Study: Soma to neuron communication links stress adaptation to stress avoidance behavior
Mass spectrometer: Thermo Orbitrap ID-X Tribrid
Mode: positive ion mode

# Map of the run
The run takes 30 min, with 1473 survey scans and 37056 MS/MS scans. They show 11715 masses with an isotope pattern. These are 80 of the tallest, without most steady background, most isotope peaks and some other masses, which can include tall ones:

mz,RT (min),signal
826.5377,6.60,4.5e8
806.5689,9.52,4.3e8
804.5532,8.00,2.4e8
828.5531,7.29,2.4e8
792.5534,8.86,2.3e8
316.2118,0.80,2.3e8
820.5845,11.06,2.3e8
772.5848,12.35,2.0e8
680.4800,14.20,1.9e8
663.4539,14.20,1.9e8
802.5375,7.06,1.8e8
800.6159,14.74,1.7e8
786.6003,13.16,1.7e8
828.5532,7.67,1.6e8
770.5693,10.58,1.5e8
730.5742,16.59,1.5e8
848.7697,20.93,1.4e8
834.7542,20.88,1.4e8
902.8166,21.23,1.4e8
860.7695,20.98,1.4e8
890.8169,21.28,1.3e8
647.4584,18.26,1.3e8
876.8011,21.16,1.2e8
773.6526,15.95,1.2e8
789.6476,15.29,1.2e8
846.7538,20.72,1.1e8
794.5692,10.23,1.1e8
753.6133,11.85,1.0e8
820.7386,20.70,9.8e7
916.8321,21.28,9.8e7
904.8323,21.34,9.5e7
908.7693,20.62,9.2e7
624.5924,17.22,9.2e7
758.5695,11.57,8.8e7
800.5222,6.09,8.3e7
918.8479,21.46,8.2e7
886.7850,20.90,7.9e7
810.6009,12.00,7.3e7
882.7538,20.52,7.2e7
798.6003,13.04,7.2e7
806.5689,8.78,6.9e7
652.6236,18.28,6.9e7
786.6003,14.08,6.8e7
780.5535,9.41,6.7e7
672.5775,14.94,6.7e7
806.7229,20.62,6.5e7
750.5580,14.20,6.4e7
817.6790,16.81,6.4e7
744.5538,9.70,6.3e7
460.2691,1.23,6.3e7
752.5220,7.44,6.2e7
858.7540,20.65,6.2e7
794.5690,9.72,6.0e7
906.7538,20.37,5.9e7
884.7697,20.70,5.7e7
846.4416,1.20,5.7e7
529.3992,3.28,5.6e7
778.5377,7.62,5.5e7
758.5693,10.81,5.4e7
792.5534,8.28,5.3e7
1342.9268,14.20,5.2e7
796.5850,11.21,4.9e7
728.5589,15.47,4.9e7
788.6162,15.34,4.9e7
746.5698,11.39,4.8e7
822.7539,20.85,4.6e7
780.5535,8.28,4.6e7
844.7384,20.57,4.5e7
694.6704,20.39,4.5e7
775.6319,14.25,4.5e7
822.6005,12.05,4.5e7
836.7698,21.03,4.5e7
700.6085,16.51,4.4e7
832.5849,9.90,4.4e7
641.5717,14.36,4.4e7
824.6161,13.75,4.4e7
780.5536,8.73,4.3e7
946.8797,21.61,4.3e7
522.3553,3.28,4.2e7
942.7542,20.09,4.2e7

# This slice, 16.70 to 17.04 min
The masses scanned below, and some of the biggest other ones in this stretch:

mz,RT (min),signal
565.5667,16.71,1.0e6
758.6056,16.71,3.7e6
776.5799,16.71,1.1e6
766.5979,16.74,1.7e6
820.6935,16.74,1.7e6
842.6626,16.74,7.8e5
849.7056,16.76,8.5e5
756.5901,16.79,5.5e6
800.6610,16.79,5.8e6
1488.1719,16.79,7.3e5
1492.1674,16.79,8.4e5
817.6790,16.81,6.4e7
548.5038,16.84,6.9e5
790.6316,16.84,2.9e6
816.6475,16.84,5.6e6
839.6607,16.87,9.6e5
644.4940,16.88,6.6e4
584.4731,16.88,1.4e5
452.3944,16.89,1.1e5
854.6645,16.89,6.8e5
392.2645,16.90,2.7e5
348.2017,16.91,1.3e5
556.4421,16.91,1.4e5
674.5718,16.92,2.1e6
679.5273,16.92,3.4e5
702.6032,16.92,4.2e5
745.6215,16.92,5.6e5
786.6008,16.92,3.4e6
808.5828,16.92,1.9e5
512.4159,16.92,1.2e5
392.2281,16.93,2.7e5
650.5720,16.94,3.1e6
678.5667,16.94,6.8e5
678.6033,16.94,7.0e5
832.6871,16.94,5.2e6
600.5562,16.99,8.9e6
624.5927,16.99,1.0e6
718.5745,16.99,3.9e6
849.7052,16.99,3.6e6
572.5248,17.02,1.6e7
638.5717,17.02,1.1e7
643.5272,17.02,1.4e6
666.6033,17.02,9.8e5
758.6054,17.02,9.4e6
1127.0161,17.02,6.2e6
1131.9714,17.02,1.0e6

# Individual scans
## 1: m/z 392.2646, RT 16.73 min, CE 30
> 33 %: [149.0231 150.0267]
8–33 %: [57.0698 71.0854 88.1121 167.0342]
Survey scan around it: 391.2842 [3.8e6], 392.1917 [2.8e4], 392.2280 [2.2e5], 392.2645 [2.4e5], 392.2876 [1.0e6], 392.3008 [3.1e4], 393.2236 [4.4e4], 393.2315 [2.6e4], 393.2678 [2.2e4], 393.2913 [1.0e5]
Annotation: Tentative composition C19H38NO7+. This spectrum alone may not be enough to confirm it. The spectrum may be mixed.

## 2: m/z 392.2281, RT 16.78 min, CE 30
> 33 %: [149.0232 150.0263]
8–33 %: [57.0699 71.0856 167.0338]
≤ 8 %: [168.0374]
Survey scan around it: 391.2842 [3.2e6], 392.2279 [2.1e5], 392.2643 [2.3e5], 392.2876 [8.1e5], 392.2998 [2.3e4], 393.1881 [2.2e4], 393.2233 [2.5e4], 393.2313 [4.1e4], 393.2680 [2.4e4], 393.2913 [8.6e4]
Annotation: Tentative composition C18H34NO8+. This spectrum alone may not be enough to confirm it. The spectrum may be mixed.

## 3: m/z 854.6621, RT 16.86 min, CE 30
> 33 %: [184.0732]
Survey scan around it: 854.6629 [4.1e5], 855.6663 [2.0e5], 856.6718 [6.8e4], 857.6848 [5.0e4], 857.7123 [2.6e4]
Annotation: Likely formula C49H92NO8P ([M+H]+, ion C49H93NO8P+). Likely class: Glycerophospholipids.

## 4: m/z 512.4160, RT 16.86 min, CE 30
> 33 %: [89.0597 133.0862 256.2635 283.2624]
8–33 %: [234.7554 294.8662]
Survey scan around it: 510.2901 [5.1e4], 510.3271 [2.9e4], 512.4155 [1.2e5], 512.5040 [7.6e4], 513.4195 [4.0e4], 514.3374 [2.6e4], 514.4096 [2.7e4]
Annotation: Tentative composition C26H58NO8+. Likely class: Organooxygen compounds.

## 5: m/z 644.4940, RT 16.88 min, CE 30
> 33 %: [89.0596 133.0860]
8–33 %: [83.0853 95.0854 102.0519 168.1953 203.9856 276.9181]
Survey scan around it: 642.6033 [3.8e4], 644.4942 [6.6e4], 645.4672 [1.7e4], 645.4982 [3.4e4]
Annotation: Likely formula C32H66O11 ([M+NH4]+, ion C32H70NO11+).
Ranked candidates for C32H66O11 [M+NH4]+:
  0.43 CCCCCCCCCCCCOCCOCCOCCOCCOCCOCCOCCOCCOCCOCCO
  0.57 none of these

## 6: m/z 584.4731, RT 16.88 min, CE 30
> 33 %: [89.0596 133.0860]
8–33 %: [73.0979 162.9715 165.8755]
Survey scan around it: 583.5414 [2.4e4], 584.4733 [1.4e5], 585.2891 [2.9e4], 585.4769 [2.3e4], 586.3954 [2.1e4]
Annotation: Likely formula C30H62O9 ([M+NH4]+, ion C30H66NO9+).
Ranked candidates for C30H62O9 [M+NH4]+:
  0.26 CCCCCCCCCCCCCCOCCOCCOCCOCCOCCOCCOCCOCCO
  0.05 CCCCCCCOCCOCCOCCOCCOCCOCCOCCOCCOCCCCCCC
  0.04 CCCCCCCCOCCOCCOCCOCCOCCOCCOCCOCCOCCCCCC
  0.65 none of these

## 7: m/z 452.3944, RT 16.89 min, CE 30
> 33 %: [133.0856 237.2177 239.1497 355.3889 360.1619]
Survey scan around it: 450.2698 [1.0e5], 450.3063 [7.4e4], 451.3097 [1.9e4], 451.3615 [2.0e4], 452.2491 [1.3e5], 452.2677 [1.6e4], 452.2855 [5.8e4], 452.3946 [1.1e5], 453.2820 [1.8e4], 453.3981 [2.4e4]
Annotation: Tentative composition C24H54NO6+. Much of the strong signal is not assigned to this ion. The spectrum may be mixed.

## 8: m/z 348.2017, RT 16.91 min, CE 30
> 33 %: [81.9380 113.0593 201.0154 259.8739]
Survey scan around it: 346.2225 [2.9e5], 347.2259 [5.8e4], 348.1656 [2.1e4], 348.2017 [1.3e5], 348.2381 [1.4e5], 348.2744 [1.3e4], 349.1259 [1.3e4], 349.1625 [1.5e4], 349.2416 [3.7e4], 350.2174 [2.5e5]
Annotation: Tentative composition C16H30NO7+. Much of the strong signal is not assigned to this ion. The spectrum may be mixed.

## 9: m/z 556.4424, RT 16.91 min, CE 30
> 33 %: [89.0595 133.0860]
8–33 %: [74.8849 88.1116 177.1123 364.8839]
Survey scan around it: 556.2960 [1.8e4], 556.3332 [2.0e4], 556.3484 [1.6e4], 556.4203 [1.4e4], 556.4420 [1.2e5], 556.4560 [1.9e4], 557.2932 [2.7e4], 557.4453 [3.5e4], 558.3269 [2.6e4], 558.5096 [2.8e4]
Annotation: Likely Octaethylene glycol monododecyl ether, CCCCCCCCCCCCOCCOCCOCCOCCOCCOCCOCCOCCO or a close isomer (C28H58O9, [M+NH4]+).

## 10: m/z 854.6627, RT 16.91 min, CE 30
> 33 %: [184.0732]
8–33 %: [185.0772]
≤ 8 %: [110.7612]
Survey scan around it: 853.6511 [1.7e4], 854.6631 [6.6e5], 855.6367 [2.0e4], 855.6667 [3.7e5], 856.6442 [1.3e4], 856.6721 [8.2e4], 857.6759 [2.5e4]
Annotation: Likely formula C49H92NO8P ([M+H]+, ion C49H93NO8P+). Likely class: Glycerophospholipids. This scan alone may not settle the call.

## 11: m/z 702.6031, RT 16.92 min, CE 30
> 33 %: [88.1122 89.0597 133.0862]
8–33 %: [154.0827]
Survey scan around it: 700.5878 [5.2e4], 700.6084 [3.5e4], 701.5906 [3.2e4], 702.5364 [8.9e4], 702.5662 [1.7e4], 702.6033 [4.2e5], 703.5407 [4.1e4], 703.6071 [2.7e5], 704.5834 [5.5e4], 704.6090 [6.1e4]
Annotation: Tentative composition C44H80NO5+.

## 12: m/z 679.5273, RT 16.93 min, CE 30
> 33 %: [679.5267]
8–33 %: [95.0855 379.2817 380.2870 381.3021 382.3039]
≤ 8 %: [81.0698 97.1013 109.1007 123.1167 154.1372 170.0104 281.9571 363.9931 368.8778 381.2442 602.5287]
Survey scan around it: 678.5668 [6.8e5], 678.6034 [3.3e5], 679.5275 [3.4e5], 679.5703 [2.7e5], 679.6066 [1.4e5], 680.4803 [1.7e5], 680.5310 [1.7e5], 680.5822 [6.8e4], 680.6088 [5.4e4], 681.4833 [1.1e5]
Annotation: Tentative composition C42H72NaO5+. The spectrum may be mixed.

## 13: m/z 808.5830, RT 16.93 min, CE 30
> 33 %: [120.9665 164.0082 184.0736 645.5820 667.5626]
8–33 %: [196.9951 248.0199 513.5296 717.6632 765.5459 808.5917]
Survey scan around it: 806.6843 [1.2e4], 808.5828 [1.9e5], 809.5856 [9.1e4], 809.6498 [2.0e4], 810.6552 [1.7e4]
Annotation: Tentative composition C44H84NNaO8P+. Likely class: Glycerophospholipids.

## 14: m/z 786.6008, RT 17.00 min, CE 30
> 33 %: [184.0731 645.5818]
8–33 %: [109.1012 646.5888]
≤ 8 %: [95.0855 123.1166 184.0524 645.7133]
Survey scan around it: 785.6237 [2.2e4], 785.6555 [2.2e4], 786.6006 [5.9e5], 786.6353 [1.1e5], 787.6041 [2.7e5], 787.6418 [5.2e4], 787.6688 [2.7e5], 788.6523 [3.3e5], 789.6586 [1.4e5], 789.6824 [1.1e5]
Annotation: Composition C44H85NO8P+; not identified further. Likely class: Glycerophospholipids.

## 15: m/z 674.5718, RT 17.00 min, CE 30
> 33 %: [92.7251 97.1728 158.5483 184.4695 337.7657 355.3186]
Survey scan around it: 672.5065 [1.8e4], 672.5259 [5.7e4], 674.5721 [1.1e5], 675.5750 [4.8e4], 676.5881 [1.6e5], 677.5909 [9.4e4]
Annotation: Tentative composition C42H76NO5+. This scan alone may not settle the call. Much of the strong signal is not assigned to this ion.

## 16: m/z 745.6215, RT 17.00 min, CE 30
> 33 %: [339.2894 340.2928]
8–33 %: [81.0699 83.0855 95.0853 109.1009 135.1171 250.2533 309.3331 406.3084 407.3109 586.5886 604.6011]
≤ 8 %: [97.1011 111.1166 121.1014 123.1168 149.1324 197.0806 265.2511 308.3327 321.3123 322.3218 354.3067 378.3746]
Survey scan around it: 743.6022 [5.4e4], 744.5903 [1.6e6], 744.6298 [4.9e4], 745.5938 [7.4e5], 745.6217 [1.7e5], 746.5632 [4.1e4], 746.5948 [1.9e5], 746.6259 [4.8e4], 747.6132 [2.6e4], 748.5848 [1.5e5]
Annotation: A weak lead: PE-Cer 40:1;O2, C42H85N2O6P, [M+H]+. The spectrum may be mixed.

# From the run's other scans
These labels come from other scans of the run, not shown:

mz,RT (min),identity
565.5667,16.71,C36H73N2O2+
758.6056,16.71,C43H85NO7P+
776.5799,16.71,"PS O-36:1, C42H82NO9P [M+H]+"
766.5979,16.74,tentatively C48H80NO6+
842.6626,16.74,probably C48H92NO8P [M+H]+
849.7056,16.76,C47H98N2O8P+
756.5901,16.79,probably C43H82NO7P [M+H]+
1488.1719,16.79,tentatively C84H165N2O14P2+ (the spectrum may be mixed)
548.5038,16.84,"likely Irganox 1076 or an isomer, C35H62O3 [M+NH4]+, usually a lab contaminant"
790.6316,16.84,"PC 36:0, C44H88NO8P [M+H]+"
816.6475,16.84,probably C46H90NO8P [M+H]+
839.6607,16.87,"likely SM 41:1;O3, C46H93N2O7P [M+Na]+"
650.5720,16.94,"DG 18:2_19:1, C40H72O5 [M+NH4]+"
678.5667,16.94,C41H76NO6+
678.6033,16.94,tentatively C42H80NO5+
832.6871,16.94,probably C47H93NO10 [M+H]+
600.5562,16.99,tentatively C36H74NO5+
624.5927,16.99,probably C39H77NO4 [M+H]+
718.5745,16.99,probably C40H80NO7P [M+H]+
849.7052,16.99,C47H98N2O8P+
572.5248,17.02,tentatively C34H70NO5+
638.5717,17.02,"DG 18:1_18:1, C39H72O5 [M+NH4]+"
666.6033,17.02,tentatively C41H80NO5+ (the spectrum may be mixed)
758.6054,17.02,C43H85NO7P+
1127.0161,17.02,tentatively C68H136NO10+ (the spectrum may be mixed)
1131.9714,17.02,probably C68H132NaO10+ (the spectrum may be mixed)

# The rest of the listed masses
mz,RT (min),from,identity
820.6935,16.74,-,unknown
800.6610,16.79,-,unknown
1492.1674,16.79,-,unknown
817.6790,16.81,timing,probably [M+H]+ of the molecule that gives 839.6607 (likely SM 41:1;O3)
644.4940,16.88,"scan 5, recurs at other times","probably C32H66O11 [M+NH4]+ (perhaps background, or a peak's tail)"
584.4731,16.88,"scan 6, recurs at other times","probably C30H62O9 [M+NH4]+ (perhaps background, or a peak's tail)"
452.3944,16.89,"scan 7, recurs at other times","tentatively C24H54NO6+ (the spectrum may be mixed) (perhaps background, or a peak's tail)"
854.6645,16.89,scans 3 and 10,probably C49H92NO8P [M+H]+
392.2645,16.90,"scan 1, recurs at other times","tentatively C19H38NO7+ (the spectrum may be mixed) (perhaps background, or a peak's tail)"
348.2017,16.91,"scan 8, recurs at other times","tentatively C16H30NO7+ (the spectrum may be mixed) (perhaps background, or a peak's tail)"
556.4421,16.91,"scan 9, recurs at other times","likely Octaethylene glycol monododecyl ether or an isomer, C28H58O9 [M+NH4]+, usually a lab contaminant (perhaps background, or a peak's tail)"
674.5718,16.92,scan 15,tentatively C42H76NO5+ (the spectrum may be mixed)
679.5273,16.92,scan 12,tentatively C42H72NaO5+ (the spectrum may be mixed)
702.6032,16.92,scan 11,tentatively C44H80NO5+
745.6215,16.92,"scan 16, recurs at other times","tentatively PE-Cer 40:1;O2, C42H85N2O6P [M+H]+ (the spectrum may be mixed) (perhaps background, or a peak's tail)"
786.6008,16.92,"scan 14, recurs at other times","C44H85NO8P+ (perhaps background, or a peak's tail)"
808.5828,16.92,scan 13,tentatively C44H84NNaO8P+
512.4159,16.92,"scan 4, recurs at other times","tentatively C26H58NO8+ (perhaps background, or a peak's tail)"
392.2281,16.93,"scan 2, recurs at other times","tentatively C18H34NO8+ (the spectrum may be mixed) (perhaps background, or a peak's tail)"
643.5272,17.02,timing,probably [M+Na]+ of the molecule that gives 638.5717 (DG 18:1_18:1)

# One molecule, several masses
- At 16.87 min, 2 masses probably come from one molecule, likely SM 41:1;O3 (C46H93N2O7P): 839.6607 [M+Na]+ and 817.6790 [M+H]+.
- At 17.02 min, 2 masses probably come from one molecule, DG 18:1_18:1 (C39H72O5): 638.5717 [M+NH4]+ and 643.5272 [M+Na]+.